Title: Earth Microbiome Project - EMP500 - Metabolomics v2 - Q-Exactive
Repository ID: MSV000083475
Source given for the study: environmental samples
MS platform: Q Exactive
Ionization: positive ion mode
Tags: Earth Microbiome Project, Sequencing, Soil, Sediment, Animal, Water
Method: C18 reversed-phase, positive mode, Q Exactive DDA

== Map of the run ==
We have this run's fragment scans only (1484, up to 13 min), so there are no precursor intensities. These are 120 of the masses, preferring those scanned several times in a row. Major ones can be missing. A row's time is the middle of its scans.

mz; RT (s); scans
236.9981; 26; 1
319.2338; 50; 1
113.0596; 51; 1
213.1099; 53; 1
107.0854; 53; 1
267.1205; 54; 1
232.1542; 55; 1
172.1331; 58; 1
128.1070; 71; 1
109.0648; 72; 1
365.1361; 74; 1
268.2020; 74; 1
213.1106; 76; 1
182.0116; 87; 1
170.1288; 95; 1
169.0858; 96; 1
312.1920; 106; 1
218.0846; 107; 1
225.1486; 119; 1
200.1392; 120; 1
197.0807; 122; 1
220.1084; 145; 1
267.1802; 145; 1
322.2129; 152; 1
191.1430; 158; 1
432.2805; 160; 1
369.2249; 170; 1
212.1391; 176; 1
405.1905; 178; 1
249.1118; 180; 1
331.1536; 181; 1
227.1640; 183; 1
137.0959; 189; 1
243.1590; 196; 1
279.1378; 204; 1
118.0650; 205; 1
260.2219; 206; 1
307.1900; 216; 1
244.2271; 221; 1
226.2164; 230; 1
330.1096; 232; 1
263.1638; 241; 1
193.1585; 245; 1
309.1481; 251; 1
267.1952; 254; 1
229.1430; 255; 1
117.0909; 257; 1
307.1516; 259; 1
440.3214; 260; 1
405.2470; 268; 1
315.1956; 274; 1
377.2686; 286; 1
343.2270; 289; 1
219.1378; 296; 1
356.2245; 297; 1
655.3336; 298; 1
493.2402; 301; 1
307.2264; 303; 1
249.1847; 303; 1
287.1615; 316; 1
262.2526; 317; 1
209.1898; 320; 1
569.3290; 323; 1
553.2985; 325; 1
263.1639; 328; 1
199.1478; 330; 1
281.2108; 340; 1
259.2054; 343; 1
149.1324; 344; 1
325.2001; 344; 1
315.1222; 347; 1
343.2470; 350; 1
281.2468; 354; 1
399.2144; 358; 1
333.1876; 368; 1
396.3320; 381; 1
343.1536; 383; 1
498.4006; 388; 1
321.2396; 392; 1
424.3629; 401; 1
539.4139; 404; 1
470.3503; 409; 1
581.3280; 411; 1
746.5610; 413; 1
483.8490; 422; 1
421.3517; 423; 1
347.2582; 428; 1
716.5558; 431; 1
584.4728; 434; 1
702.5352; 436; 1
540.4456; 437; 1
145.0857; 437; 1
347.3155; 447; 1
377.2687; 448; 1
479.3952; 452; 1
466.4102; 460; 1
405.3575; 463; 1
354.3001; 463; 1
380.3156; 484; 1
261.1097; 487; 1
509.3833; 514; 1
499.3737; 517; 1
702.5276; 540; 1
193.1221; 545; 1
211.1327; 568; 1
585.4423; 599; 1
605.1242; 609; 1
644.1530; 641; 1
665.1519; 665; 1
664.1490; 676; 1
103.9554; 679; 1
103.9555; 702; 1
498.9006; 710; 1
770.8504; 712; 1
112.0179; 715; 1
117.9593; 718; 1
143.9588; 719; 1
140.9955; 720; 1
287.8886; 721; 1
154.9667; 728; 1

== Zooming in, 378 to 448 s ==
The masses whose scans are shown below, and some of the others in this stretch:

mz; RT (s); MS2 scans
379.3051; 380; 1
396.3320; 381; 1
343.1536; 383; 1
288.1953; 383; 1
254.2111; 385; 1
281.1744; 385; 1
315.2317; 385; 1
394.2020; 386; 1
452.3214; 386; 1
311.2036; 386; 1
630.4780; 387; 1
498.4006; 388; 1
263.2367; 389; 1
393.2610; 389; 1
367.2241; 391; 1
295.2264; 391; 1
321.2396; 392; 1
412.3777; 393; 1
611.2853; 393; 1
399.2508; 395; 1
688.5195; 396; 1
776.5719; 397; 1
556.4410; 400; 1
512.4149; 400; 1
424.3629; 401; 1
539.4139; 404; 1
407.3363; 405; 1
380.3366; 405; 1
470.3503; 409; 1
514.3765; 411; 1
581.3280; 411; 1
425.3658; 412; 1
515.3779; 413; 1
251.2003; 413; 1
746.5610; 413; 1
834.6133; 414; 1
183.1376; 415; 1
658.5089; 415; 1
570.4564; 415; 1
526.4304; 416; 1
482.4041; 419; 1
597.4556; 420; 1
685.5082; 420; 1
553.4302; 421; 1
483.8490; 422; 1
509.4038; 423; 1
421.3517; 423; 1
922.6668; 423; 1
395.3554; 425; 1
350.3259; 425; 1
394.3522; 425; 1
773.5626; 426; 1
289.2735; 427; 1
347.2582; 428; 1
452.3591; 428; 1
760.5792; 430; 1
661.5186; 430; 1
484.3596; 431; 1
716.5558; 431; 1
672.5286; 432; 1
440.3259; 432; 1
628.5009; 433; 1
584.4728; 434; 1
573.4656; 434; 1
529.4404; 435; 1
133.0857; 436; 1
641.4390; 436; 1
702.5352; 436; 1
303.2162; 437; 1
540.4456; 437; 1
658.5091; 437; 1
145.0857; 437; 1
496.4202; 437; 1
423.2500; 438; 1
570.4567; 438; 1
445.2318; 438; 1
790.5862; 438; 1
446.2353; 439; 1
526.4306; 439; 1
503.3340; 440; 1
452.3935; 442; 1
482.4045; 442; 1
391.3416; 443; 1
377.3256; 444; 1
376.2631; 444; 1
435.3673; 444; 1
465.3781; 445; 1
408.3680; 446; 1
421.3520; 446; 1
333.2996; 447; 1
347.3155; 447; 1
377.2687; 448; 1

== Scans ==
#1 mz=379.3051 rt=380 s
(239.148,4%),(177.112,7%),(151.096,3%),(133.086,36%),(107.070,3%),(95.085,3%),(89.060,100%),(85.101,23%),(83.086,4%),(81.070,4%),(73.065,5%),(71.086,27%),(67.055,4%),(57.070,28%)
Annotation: Ion formula C20H43O6+; adduct and structure open. Class: Organooxygen compounds.
Peak assignments: 57.070 C4H9+; 71.086 C5H11+; 73.065 C4H9O+; 83.086 C6H11+; 85.101 C6H13+; 89.060 C4H9O2+; 133.086 C6H13O3+; 177.112 C8H17O4+; 239.148 C10H23O6+

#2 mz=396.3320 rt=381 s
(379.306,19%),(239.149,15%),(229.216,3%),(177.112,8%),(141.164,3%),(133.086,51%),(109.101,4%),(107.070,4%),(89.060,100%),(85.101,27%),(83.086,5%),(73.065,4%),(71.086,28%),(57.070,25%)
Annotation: Tentatively 2-[2-[2-[2-(2-decoxyethoxy)ethoxy]ethoxy]ethoxy]ethanol, CCCCCCCCCCOCCOCCOCCOCCOCCO or a related isomer (C20H42O6, [M+NH4]+). Class: Organooxygen compounds.
Peak assignments: 57.070 C4H9+; 71.086 C5H11+; 73.065 C4H9O+; 83.086 C6H11+; 85.101 C6H13+; 89.060 C4H9O2+; 107.070 C4H11O3+; 133.086 C6H13O3+; 177.112 C8H17O4+; 239.149 C10H23O6+; 379.306 C20H43O6+ (loss of NH3)

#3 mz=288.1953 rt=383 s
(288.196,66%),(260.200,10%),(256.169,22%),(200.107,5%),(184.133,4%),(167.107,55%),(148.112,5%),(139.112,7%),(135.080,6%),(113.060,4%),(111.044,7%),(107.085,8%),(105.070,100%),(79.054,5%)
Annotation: Ion formula C18H26NO2+; adduct and structure open.
Peak assignments: 79.054 C6H7+; 105.070 C8H9+; 107.085 C8H11+; 111.044 C6H7O2+; 135.080 C9H11O+; 139.112 C9H15O+; 148.112 C10H14N+; 167.107 C10H15O2+; 200.107 C13H14NO+ (loss of C5H12O); 256.169 C17H22NO+ (loss of CH4O); 260.200 C17H26NO+ (loss of CO); 288.196 C18H26NO2+ precursor

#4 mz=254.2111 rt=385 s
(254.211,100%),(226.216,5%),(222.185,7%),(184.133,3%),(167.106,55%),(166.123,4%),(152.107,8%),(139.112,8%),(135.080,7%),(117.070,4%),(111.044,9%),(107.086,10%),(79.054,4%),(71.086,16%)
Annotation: Ion formula C15H28NO2+; adduct and structure open.
Peak assignments: 71.086 C5H11+; 79.054 C6H7+; 107.086 C8H11+; 111.044 C6H7O2+; 117.070 C9H9+; 135.080 C9H11O+; 139.112 C9H15O+; 152.107 C9H14NO+; 166.123 C10H16NO+ (loss of C5H12O); 167.106 C10H15O2+ (loss of C5H13N); 184.133 C10H18NO2+ (loss of C5H10); 222.185 C14H24NO+ (loss of CH4O); 226.216 C14H28NO+ (loss of CO); 254.211 C15H28NO2+ precursor

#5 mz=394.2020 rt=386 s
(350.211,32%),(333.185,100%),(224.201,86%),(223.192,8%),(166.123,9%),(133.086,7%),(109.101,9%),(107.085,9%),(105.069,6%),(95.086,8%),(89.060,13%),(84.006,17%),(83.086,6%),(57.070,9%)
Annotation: Candidate ion formulas, none certain: C24H28NO4+, score 0.23; C19H33NNaO4S+, score 0.09. Neutral losses: CO2 to 350.211. Small ions: 166.123 C10H16NO+, 133.086 C6H13O3+, 109.101 C8H13+, 107.085 C8H11+, 105.069 C8H9+, 95.086 C7H11+, 89.060 C4H9O2+, 83.086 C6H11+, 57.070 C4H9+.

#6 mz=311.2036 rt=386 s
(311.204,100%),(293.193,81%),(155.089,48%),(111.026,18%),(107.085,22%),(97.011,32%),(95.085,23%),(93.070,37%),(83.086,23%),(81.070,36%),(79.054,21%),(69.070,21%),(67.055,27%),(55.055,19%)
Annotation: Best ion formula, uncertain: C18H31O2S+.
Peak assignments: 55.055 C4H7+; 67.055 C5H7+; 69.070 C5H9+; 79.054 C6H7+; 81.070 C6H9+; 83.086 C6H11+; 93.070 C7H9+; 95.085 C7H11+; 97.011 C5H5S+; 107.085 C8H11+; 111.026 C6H7S+; 155.089 C9H15S+; 293.193 C18H29OS+ (loss of H2O); 311.204 C18H31O2S+ precursor

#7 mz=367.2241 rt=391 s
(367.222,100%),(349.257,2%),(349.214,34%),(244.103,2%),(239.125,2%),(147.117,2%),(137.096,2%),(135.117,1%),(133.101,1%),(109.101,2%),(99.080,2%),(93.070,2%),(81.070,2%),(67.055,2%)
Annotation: Ion formula C22H32NaO3+; adduct and structure open. Another ion of the same compound would help confirm this.
Peak assignments: 67.055 C5H7+; 81.070 C6H9+; 93.070 C7H9+; 99.080 C6H11O+; 109.101 C8H13+; 133.101 C10H13+; 135.117 C10H15+; 137.096 C9H13O+; 147.117 C11H15+; 349.214 C22H30NaO2+ (loss of H2O); 367.222 C22H32NaO3+ precursor

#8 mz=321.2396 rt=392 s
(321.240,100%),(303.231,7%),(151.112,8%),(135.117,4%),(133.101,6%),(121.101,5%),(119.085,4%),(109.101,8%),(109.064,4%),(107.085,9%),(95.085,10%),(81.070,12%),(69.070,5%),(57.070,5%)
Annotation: Ion formula C18H34NaO3+; adduct and structure open. Another ion of the same compound would help confirm this.
Peak assignments: 57.070 C4H9+; 69.070 C5H9+; 81.070 C6H9+; 95.085 C7H11+; 107.085 C8H11+; 109.064 C7H9O+; 109.101 C8H13+; 119.085 C9H11+; 121.101 C9H13+; 133.101 C10H13+; 135.117 C10H15+; 151.112 C10H15O+; 321.240 C18H34NaO3+ precursor

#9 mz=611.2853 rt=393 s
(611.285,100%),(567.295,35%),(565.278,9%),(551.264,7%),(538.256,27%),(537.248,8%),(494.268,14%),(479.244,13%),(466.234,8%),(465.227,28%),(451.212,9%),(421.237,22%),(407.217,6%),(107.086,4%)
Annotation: Likely formula C35H38N4O6 ([M+H]+, ion C35H39N4O6+). Class: Tetrapyrroles and derivatives.
Ranked candidates for C35H38N4O6 [M+H]+: CCC1=C(C)C2=NC1=CC1=NC(=C(CC(=O)OC)C3=NC(=CC4=NC(=C2)C(CC)=C4C)C(C)C3CCC(=O)O)C(C(=O)O)=C1C (in silico) 6%; CCC1c2cc3[nH]c4c(c3C)C(=O)C(C(=O)O)c4c3nc(cc4[nH]c(cc(n2)C1C)c(C(C)=O)c4C)C(C)C3CCC(=O)OC 6%; none of these 88%
Peak assignments: 107.086 C8H11+; 407.217 C21H31N2O6+; 466.234 C26H32N3O5+; 479.244 C30H31N4O2+; 494.268 C33H36NO3+; 537.248 C32H33N4O4+ (loss of C3H6O2); 538.256 C32H34N4O4+•; 551.264 C33H35N4O4+ (loss of C2H4O2); 567.295 C34H39N4O4+ (loss of CO2); 611.285 C35H39N4O6+ precursor

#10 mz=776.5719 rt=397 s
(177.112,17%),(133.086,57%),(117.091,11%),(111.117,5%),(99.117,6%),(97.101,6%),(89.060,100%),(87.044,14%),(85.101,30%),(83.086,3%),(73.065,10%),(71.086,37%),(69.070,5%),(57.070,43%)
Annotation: Likely formula C38H78O14 ([M+NH4]+, ion C38H82NO14+). Class: Organooxygen compounds.
Ranked candidates for C38H78O14 [M+NH4]+: CCCCCCCCCCCCOCCOCCOCCOCCOCCOCCOCCOCCOCCOCCOCCOCCOCCO 47%; none of these 53%
Peak assignments: 57.070 C4H9+; 69.070 C5H9+; 71.086 C5H11+; 73.065 C4H9O+; 85.101 C6H13+; 87.044 C4H7O2+; 89.060 C4H9O2+; 97.101 C7H13+; 99.117 C7H15+; 111.117 C8H15+; 117.091 C6H13O2+; 133.086 C6H13O3+; 177.112 C8H17O4+

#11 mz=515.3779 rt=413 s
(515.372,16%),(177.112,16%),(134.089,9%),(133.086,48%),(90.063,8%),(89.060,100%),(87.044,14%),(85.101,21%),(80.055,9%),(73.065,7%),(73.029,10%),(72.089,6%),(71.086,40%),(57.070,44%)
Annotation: Small ions: 133.086 C6H13O3+, 89.060 C4H9O2+, 87.044 C4H7O2+, 85.101 C6H13+, 73.065 C4H9O+, 73.029 C3H5O2+, 71.086 C5H11+, 57.070 C4H9+. Often a marker: 133.086 (polyethylene glycol unit), 89.060 (polyethylene glycol unit); isomers are possible.

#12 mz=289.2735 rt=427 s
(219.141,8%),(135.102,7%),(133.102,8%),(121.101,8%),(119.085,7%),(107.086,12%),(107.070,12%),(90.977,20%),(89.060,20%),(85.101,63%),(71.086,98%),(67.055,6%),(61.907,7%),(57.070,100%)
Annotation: Likely formula C17H36O3 ([M+H]+, ion C17H37O3+). Class: Organooxygen compounds.
Ranked candidates for C17H36O3 [M+H]+: 2-(2-tridecoxyethoxy)ethanol, CCCCCCCCCCCCCOCCOCCO 27%; none of these 73%
Peak assignments: 57.070 C4H9+; 67.055 C5H7+; 71.086 C5H11+; 85.101 C6H13+; 107.070 C4H11O3+; 107.086 C8H11+; 121.101 C9H13+; 135.102 C6H15O3+

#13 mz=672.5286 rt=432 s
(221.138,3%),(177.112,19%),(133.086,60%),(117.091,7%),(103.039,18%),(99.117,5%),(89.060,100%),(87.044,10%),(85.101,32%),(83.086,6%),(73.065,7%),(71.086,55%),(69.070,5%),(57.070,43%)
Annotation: Tentatively CCCCCCCCCCCCCCOCCOCCOCCOCCOCCOCCOCCOCCOCCOCCO or a related isomer (C34H70O11, [M+NH4]+). Class: Organooxygen compounds.
Peak assignments: 57.070 C4H9+; 69.070 C5H9+; 71.086 C5H11+; 73.065 C4H9O+; 83.086 C6H11+; 85.101 C6H13+; 87.044 C4H7O2+; 89.060 C4H9O2+; 99.117 C7H15+; 103.039 C4H7O3+; 117.091 C6H13O2+; 133.086 C6H13O3+; 177.112 C8H17O4+

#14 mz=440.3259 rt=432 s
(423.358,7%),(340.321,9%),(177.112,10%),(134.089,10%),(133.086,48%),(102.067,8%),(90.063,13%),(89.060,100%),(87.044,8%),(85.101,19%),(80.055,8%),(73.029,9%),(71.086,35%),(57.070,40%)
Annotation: Small ions: 133.086 C6H13O3+, 89.060 C4H9O2+, 87.044 C4H7O2+, 85.101 C6H13+, 73.029 C3H5O2+, 71.086 C5H11+, 57.070 C4H9+. Often a marker: 133.086 (polyethylene glycol unit), 89.060 (polyethylene glycol unit); isomers are possible.

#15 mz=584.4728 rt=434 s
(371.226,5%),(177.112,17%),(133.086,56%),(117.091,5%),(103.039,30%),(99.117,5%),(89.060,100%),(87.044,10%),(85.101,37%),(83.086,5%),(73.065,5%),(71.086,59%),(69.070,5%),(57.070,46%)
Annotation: Tentatively CCCCCCCCCCCCCCOCCOCCOCCOCCOCCOCCOCCOCCO or a related isomer (C30H62O9, [M+NH4]+). Class: Organooxygen compounds.
Peak assignments: 57.070 C4H9+; 69.070 C5H9+; 71.086 C5H11+; 73.065 C4H9O+; 83.086 C6H11+; 85.101 C6H13+; 87.044 C4H7O2+; 89.060 C4H9O2+; 99.117 C7H15+; 103.039 C4H7O3+; 117.091 C6H13O2+; 133.086 C6H13O3+; 177.112 C8H17O4+; 371.226 C16H35O9+

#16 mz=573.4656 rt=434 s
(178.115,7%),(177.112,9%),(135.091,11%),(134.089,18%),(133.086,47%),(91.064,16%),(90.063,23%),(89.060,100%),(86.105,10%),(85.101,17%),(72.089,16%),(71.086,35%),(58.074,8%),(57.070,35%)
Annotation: Small ions: 133.086 C6H13O3+, 89.060 C4H9O2+, 85.101 C6H13+, 71.086 C5H11+, 57.070 C4H9+. Often a marker: 133.086 (polyethylene glycol unit), 89.060 (polyethylene glycol unit); isomers are possible.

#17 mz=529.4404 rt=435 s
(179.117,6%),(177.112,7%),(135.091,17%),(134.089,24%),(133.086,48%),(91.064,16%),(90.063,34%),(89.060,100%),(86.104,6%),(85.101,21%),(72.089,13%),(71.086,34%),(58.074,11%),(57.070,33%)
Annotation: Best ion formula, uncertain: C26H61N2O8+. Another ion of the same compound would help confirm this.
Peak assignments: 57.070 C4H9+; 71.086 C5H11+; 85.101 C6H13+; 89.060 C4H9O2+; 133.086 C6H13O3+; 177.112 C8H17O4+; 179.117 C10H15N2O+

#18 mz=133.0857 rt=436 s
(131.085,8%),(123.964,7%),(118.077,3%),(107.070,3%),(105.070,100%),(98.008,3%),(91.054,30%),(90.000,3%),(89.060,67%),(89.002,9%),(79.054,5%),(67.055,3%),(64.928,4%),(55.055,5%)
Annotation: Ion formula C6H13O3+; adduct and structure open. Possibly formed in the source.

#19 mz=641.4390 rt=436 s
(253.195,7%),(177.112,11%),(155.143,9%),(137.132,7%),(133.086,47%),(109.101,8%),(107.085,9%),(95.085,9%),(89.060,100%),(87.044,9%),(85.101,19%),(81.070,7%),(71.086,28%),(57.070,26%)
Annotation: Best ion formula, uncertain: C39H61O7+. Another ion of the same compound would help confirm this.
Peak assignments: 57.070 C4H9+; 71.086 C5H11+; 81.070 C6H9+; 85.101 C6H13+; 87.044 C4H7O2+; 95.085 C7H11+; 107.085 C8H11+; 109.101 C8H13+; 137.132 C10H17+; 155.143 C10H19O+; 253.195 C19H25+

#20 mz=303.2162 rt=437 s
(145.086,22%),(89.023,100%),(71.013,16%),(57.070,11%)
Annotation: [M+H]+ of C16H30O5; best candidate, uncertain: dibutyl 2-butoxybutanedioate, CCCCOC(=O)CC(OCCCC)C(=O)OCCCC.
Ranked candidates for C16H30O5 [M+H]+: dibutyl 2-butoxybutanedioate, CCCCOC(=O)CC(OCCCC)C(=O)OCCCC 60%; bis(2-methylpropyl) 2-(2-methylpropoxy)butanedioate, CC(C)COC(=O)CC(OCC(C)C)C(=O)OCC(C)C 9%; none of these 31%
Peak assignments: 57.070 C4H9+; 71.013 C3H3O2+; 89.023 C3H5O3+; 145.086 C7H13O3+

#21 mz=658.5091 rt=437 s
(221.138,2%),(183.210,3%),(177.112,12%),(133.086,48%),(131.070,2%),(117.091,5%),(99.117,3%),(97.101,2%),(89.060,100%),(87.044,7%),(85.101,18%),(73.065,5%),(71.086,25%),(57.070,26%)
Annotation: Tentatively C13-Alcohol-10-ethoxylate, CCCCCCCCCCCCCOCCOCCOCCOCCOCCOCCOCCOCCOCCOCCO or a related isomer (C33H68O11, [M+NH4]+). Class: Organooxygen compounds.
Ranked candidates for C33H68O11 [M+NH4]+: C13-Alcohol-10-ethoxylate, CCCCCCCCCCCCCOCCOCCOCCOCCOCCOCCOCCOCCOCCOCCO 38%; CC(C)CCCCCCCCCCOCCOCCOCCOCCOCCOCCOCCOCCOCCOCCO 4%; none of these 58%
Peak assignments: 57.070 C4H9+; 71.086 C5H11+; 73.065 C4H9O+; 85.101 C6H13+; 87.044 C4H7O2+; 89.060 C4H9O2+; 117.091 C6H13O2+; 133.086 C6H13O3+; 177.112 C8H17O4+

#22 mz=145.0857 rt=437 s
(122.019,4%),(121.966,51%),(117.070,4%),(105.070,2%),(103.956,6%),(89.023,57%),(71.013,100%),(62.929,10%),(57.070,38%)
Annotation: Likely formula C7H12O3 ([M+H]+, ion C7H13O3+).
Ranked candidates for C7H12O3 [M+H]+: butyl 3-oxopropanoate, CCCCOC(=O)CC=O 42%; none of these 58%
Peak assignments: 57.070 C4H9+ (loss of C3H4O3); 71.013 C3H3O2+ (loss of C4H10O); 89.023 C3H5O3+ (loss of C4H8)

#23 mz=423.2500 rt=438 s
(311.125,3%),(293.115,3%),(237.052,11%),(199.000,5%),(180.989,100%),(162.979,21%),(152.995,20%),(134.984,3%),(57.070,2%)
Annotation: [M+H]+ of C20H39O7P; best candidate, uncertain: dibutyl 2-dibutoxyphosphorylbutanedioate, CCCCOC(=O)CC(C(=O)OCCCC)P(=O)(OCCCC)OCCCC. Class: Organic phosphonic acids and derivatives.
Ranked candidates for C20H39O7P [M+H]+: dibutyl 2-dibutoxyphosphorylbutanedioate, CCCCOC(=O)CC(C(=O)OCCCC)P(=O)(OCCCC)OCCCC 63%; none of these 37%
Peak assignments: 152.995 C3H6O5P+; 162.979 C4H4O5P+; 180.989 C4H6O6P+; 199.000 C4H8O7P+; 237.052 C8H14O6P+

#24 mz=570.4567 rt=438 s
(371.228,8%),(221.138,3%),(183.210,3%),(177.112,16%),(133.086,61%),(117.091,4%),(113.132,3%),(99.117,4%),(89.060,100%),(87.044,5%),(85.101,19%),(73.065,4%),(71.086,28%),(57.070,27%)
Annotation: Tentatively CCCCCCCCCCCCCOCCOCCOCCOCCOCCOCCOCCOCCO or a related isomer (C29H60O9, [M+NH4]+). Class: Organooxygen compounds.
Ranked candidates for C29H60O9 [M+NH4]+: CCCCCCCCCCCCCOCCOCCOCCOCCOCCOCCOCCOCCO 41%; CC(C)CCCCCCCCCCOCCOCCOCCOCCOCCOCCOCCOCCO 10%; none of these 49%
Peak assignments: 57.070 C4H9+; 71.086 C5H11+; 85.101 C6H13+; 87.044 C4H7O2+; 89.060 C4H9O2+; 133.086 C6H13O3+; 177.112 C8H17O4+; 371.228 C16H35O9+

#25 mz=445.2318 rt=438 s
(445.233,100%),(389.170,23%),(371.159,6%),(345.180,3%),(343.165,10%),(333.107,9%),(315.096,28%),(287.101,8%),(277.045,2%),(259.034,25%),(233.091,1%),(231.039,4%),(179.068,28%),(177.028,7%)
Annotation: Appears at about the same time as scan 23, and together they fit one molecule, C20H39O7P, as [M+H]+ there and [M+Na]+ here. [M+Na]+ of C20H39O7P; best candidate, uncertain: dibutyl 2-dibutoxyphosphorylbutanedioate, CCCCOC(=O)CC(C(=O)OCCCC)P(=O)(OCCCC)OCCCC. Class: Organic phosphonic acids and derivatives.
Ranked candidates for C20H39O7P [M+Na]+: dibutyl 2-dibutoxyphosphorylbutanedioate, CCCCOC(=O)CC(C(=O)OCCCC)P(=O)(OCCCC)OCCCC 54%; CC(C)COC(=O)CC(C(=O)OCC(C)C)P(=O)(OCC(C)C)OCC(C)C (in silico) 6%; none of these 40%
Peak assignments: 177.028 C4H11NaO4P+; 179.068 C8H12NaO3+; 231.039 C7H13NaO5P+; 233.091 C8H19NaO4P+; 259.034 C8H13NaO6P+; 277.045 C8H15NaO7P+; 287.101 C11H21NaO5P+; 315.096 C12H21NaO6P+; 333.107 C12H23NaO7P+; 343.165 C15H29NaO5P+; 345.180 C15H31NaO5P+; 371.159 C16H29NaO6P+ (loss of C4H10O); 389.170 C16H31NaO7P+ (loss of C4H8); 445.233 C20H39NaO7P+ precursor

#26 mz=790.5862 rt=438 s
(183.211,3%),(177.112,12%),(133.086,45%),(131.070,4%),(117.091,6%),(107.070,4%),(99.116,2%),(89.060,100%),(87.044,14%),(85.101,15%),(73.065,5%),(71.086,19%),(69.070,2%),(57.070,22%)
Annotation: Likely formula C39H80O14 ([M+NH4]+, ion C39H84NO14+).
Ranked candidates for C39H80O14 [M+NH4]+: CCCCCCCCCCCCCOCCOCCOCCOCCOCCOCCOCCOCCOCCOCCOCCOCCOCCO 26%; CC(C)CCCCCCCCCCOCCOCCOCCOCCOCCOCCOCCOCCOCCOCCOCCOCCOCCO 5%; none of these 69%
Peak assignments: 57.070 C4H9+; 71.086 C5H11+; 73.065 C4H9O+; 85.101 C6H13+; 87.044 C4H7O2+; 89.060 C4H9O2+; 107.070 C4H11O3+; 117.091 C6H13O2+; 131.070 C6H11O3+; 133.086 C6H13O3+; 177.112 C8H17O4+

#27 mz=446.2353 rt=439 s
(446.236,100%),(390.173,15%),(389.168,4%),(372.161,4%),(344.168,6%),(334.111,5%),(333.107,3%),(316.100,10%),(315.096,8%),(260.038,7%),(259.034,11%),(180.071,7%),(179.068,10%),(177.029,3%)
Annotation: Neutral losses: C4H8 to 390.173.

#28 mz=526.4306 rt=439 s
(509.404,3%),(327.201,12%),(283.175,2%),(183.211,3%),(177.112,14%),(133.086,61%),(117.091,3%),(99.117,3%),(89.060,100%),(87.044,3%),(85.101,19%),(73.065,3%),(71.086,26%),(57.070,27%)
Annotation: Tentatively CCCCCCCCCCCCCOCCOCCOCCOCCOCCOCCOCCO or a related isomer (C27H56O8, [M+NH4]+). Class: Organooxygen compounds.
Peak assignments: 57.070 C4H9+; 71.086 C5H11+; 85.101 C6H13+; 327.201 C14H31O8+

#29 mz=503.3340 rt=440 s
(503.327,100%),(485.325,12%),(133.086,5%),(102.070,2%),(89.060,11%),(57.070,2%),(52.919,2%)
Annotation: Candidate ion formulas, none certain: C28H48NaO6+, score 0.84. The first would be C28H48O6 as [M+Na]+. If C28H48NaO6+: assigned ions: 485.325 C28H46NaO5+, 57.070 C4H9+. Neutral losses: H2O to 485.325.

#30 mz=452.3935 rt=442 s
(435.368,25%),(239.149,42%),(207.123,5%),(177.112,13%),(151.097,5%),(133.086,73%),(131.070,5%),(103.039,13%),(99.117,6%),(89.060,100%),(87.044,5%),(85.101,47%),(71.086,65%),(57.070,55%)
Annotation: Tentatively CCCCCCCCCCCCCCOCCOCCOCCOCCOCCO or a related isomer (C24H50O6, [M+NH4]+). Class: Organooxygen compounds.
Peak assignments: 57.070 C4H9+; 71.086 C5H11+; 85.101 C6H13+; 87.044 C4H7O2+; 99.117 C7H15+; 103.039 C4H7O3+; 131.070 C6H11O3+; 151.097 C6H15O4+; 207.123 C9H19O5+; 239.149 C10H23O6+; 435.368 C24H51O6+ (loss of NH3)

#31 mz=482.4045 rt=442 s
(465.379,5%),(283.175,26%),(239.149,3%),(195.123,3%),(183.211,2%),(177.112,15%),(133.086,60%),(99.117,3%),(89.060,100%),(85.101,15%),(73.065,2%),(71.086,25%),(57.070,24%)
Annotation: Likely formula C25H52O7 ([M+NH4]+, ion C25H56NO7+).
Ranked candidates for C25H52O7 [M+NH4]+: CCCCCCCCCCCCCOCCOCCOCCOCCOCCOCCO 28%; CCCCCCCCCCCC(C)OCCOCCOCCOCCOCCOCCO (in silico) 6%; none of these 66%
Peak assignments: 57.070 C4H9+; 71.086 C5H11+; 85.101 C6H13+; 283.175 C12H27O7+; 465.379 C25H53O7+ (loss of NH3)

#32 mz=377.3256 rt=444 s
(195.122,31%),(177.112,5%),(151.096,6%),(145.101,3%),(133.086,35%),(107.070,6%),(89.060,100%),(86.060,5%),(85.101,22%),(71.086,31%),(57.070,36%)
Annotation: Tentatively 2-[2-[2-(2-tridecoxyethoxy)ethoxy]ethoxy]ethanol, CCCCCCCCCCCCCOCCOCCOCCOCCO or a related isomer (C21H44O5, [M+H]+). Class: Organooxygen compounds.
Peak assignments: 57.070 C4H9+; 71.086 C5H11+; 85.101 C6H13+; 107.070 C4H11O3+; 151.096 C6H15O4+; 195.122 C8H19O5+

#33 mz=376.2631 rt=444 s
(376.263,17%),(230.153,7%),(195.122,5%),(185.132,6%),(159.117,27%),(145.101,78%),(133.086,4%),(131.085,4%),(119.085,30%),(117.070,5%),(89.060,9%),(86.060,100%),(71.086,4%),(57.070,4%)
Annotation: Best ion formula, uncertain: C26H34NO+.
Peak assignments: 71.086 C5H11+; 86.060 C4H8NO+; 117.070 C9H9+; 119.085 C9H11+; 131.085 C10H11+; 145.101 C11H13+; 159.117 C12H15+; 185.132 C14H17+; 230.153 C15H20NO+; 376.263 C26H34NO+ precursor

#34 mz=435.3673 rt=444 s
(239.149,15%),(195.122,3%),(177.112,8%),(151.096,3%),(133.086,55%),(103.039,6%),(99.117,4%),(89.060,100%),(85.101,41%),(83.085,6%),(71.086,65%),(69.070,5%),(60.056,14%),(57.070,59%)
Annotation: Comes out with scan 30, and the two masses fit one molecule, C24H50O6, as [M+NH4]+ there and [M+H]+ here. Tentatively CCCCCCCCCCCCCCOCCOCCOCCOCCOCCO or a related isomer (C24H50O6, [M+H]+). Class: Organooxygen compounds.
Peak assignments: 57.070 C4H9+; 69.070 C5H9+; 71.086 C5H11+; 83.085 C6H11+; 85.101 C6H13+; 99.117 C7H15+; 103.039 C4H7O3+; 239.149 C10H23O6+

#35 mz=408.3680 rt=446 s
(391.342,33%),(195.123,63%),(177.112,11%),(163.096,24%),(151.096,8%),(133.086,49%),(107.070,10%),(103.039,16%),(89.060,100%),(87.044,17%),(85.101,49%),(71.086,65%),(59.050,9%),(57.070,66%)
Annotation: Tentatively 2-[2-[2-(2-tetradecoxyethoxy)ethoxy]ethoxy]ethanol, CCCCCCCCCCCCCCOCCOCCOCCOCCO or a related isomer (C22H46O5, [M+NH4]+). Class: Organooxygen compounds.
Peak assignments: 57.070 C4H9+; 59.050 C3H7O+; 71.086 C5H11+; 85.101 C6H13+; 87.044 C4H7O2+; 103.039 C4H7O3+; 107.070 C4H11O3+; 151.096 C6H15O4+; 163.096 C7H15O4+; 195.123 C8H19O5+; 391.342 C22H47O5+ (loss of NH3)

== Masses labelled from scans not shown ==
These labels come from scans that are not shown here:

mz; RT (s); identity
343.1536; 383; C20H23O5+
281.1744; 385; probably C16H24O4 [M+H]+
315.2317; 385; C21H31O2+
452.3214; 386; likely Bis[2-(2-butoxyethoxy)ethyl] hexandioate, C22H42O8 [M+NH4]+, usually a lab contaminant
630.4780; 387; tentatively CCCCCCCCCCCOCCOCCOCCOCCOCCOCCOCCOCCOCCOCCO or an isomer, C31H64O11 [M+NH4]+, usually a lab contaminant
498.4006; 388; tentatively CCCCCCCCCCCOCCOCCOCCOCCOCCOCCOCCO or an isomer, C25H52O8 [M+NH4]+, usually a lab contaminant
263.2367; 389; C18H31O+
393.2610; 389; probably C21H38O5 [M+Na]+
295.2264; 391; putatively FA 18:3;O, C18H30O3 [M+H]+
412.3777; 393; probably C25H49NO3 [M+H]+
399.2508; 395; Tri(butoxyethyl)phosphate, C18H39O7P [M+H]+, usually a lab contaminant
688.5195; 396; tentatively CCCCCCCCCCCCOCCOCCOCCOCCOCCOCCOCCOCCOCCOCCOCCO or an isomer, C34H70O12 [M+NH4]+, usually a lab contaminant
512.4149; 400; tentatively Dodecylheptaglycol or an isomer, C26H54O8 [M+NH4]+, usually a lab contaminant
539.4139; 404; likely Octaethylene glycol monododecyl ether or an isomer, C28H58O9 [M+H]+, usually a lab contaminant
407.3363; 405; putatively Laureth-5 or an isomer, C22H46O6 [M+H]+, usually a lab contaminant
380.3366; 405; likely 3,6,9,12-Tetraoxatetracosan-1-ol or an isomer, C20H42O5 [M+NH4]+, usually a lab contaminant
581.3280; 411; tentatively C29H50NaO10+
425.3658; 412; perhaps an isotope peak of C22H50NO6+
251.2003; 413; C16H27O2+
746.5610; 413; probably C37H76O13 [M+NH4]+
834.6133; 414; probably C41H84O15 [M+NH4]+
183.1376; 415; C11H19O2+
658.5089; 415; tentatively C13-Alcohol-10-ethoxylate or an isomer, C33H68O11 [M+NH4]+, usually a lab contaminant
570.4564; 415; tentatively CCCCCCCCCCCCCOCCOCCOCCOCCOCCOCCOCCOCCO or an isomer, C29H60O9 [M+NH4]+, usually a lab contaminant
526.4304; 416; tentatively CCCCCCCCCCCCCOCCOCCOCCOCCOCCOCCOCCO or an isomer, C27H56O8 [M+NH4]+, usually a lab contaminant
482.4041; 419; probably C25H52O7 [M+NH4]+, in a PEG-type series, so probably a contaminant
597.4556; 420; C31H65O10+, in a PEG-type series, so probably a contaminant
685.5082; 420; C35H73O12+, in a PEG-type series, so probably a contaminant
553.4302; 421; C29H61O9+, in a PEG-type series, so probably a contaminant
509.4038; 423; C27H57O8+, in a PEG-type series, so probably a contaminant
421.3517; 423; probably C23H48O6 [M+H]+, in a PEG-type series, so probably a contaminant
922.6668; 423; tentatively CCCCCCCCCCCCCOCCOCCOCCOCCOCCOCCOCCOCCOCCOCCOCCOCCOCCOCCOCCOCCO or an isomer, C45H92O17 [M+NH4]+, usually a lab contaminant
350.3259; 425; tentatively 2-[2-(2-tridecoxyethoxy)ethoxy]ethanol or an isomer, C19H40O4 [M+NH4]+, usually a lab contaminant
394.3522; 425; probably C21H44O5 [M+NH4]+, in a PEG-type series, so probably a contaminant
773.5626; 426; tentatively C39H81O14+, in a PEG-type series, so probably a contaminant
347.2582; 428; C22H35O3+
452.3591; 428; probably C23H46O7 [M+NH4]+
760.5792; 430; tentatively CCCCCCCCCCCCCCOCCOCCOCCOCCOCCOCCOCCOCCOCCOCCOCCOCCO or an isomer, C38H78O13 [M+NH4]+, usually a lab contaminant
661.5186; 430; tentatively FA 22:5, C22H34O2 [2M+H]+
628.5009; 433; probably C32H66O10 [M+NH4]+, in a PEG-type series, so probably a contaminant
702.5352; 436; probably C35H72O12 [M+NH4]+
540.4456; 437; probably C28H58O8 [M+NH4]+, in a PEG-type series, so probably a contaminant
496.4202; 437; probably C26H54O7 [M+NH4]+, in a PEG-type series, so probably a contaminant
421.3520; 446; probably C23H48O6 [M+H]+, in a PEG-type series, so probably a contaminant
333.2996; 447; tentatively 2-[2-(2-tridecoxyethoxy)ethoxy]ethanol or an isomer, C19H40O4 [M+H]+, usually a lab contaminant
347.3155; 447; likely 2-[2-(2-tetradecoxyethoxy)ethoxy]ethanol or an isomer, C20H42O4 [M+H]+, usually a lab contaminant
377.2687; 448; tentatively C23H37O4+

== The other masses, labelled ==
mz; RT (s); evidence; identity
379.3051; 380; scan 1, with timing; probably [M+H]+ of the molecule that gives 396.3320 (C20H42O6), usually a lab contaminant
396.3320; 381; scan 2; tentatively 2-[2-[2-[2-(2-decoxyethoxy)ethoxy]ethoxy]ethoxy]ethanol or an isomer, C20H42O6 [M+NH4]+, usually a lab contaminant
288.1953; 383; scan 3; C18H26NO2+
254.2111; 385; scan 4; C15H28NO2+
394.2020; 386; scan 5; not assigned
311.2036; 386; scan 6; tentatively C18H31O2S+
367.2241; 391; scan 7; probably C22H32NaO3+
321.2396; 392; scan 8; probably C18H34NaO3+
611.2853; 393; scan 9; probably C35H38N4O6 [M+H]+
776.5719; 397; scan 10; probably C38H78O14 [M+NH4]+, in a PEG-type series, so probably a contaminant
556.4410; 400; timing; probably [M+NH4]+ of the molecule that gives 539.4139 (likely Octaethylene glycol monododecyl ether or an isomer), usually a lab contaminant
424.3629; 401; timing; probably [M+NH4]+ of the molecule that gives 407.3363 (putatively Laureth-5 or an isomer), usually a lab contaminant
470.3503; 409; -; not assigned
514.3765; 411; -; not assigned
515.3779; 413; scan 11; not assigned
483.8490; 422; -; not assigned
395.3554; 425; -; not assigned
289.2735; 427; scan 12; probably C17H36O3 [M+H]+, in a PEG-type series, so probably a contaminant
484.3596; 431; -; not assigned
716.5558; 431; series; probably a PEG-type polymer or detergent, in a series 44.026 Da apart in neutral mass
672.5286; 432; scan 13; tentatively CCCCCCCCCCCCCCOCCOCCOCCOCCOCCOCCOCCOCCOCCOCCO or an isomer, C34H70O11 [M+NH4]+, usually a lab contaminant
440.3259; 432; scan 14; not assigned
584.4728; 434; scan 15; tentatively CCCCCCCCCCCCCCOCCOCCOCCOCCOCCOCCOCCOCCO or an isomer, C30H62O9 [M+NH4]+, usually a lab contaminant
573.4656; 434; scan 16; not assigned
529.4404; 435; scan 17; tentatively C26H61N2O8+
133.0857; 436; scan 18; probably C6H13O3+
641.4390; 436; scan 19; tentatively C39H61O7+
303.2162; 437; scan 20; tentatively dibutyl 2-butoxybutanedioate, C16H30O5 [M+H]+, usually a lab contaminant
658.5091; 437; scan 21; tentatively C13-Alcohol-10-ethoxylate or an isomer, C33H68O11 [M+NH4]+, usually a lab contaminant
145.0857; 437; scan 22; probably C7H12O3 [M+H]+
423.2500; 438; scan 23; tentatively dibutyl 2-dibutoxyphosphorylbutanedioate, C20H39O7P [M+H]+, usually a lab contaminant
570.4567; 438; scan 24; tentatively CCCCCCCCCCCCCOCCOCCOCCOCCOCCOCCOCCOCCO or an isomer, C29H60O9 [M+NH4]+, usually a lab contaminant
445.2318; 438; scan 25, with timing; probably [M+Na]+ of the molecule that gives 423.2500 (tentatively dibutyl 2-dibutoxyphosphorylbutanedioate), usually a lab contaminant
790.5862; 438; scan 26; probably C39H80O14 [M+NH4]+
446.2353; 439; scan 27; not assigned
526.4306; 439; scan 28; tentatively CCCCCCCCCCCCCOCCOCCOCCOCCOCCOCCOCCO or an isomer, C27H56O8 [M+NH4]+, usually a lab contaminant
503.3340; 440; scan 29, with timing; probably [M+K]+ of the molecule that gives 482.4045 (C25H52O7), in a PEG-type series, so probably a contaminant
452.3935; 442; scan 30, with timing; probably [M+NH4]+ of the molecule that gives 435.3673 (tentatively CCCCCCCCCCCCCCOCCOCCOCCOCCOCCO or an isomer), usually a lab contaminant
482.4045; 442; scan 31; probably C25H52O7 [M+NH4]+, in a PEG-type series, so probably a contaminant
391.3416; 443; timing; probably [M+H]+ of the molecule that gives 408.3680 (C22H46O5), usually a lab contaminant
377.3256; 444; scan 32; tentatively 2-[2-[2-(2-tridecoxyethoxy)ethoxy]ethoxy]ethanol or an isomer, C21H44O5 [M+H]+, usually a lab contaminant
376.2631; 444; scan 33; tentatively C26H34NO+
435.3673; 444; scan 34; tentatively CCCCCCCCCCCCCCOCCOCCOCCOCCOCCO or an isomer, C24H50O6 [M+H]+, usually a lab contaminant
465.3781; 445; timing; probably [M+H]+ of the molecule that gives 482.4045 (C25H52O7), in a PEG-type series, so probably a contaminant
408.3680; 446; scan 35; tentatively 2-[2-[2-(2-tetradecoxyethoxy)ethoxy]ethoxy]ethanol or an isomer, C22H46O5 [M+NH4]+, usually a lab contaminant

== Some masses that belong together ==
- At 381 s, 2 masses probably come from one molecule, tentatively 2-[2-[2-[2-(2-decoxyethoxy)ethoxy]ethoxy]ethoxy]ethanol or an isomer (C20H42O6), usually a lab contaminant: 396.3320 [M+NH4]+ and 379.3051 [M+H]+.
- At 404 s, 2 masses probably come from one molecule, likely Octaethylene glycol monododecyl ether or an isomer (C28H58O9), usually a lab contaminant: 539.4139 [M+H]+ and 556.4410 [M+NH4]+.
- At 405 s, 2 masses probably come from one molecule, putatively Laureth-5 or an isomer (C22H46O6), usually a lab contaminant: 407.3363 [M+H]+ and 424.3629 [M+NH4]+.
- At 438 s, 2 masses probably come from one molecule, tentatively dibutyl 2-dibutoxyphosphorylbutanedioate (C20H39O7P), usually a lab contaminant: 423.2500 [M+H]+ and 445.2318 [M+Na]+.
- At 442 s, 3 masses probably come from one molecule, C25H52O7, in a PEG-type series, so probably a contaminant: 482.4045 [M+NH4]+, 465.3781 [M+H]+ and 503.3340 [M+K]+.
- At 444 s, 2 masses probably come from one molecule, tentatively CCCCCCCCCCCCCCOCCOCCOCCOCCOCCO or an isomer (C24H50O6), usually a lab contaminant: 435.3673 [M+H]+ and 452.3935 [M+NH4]+.
- At 446 s, 2 masses probably come from one molecule, tentatively 2-[2-[2-(2-tetradecoxyethoxy)ethoxy]ethoxy]ethanol or an isomer (C22H46O5), usually a lab contaminant: 408.3680 [M+NH4]+ and 391.3416 [M+H]+.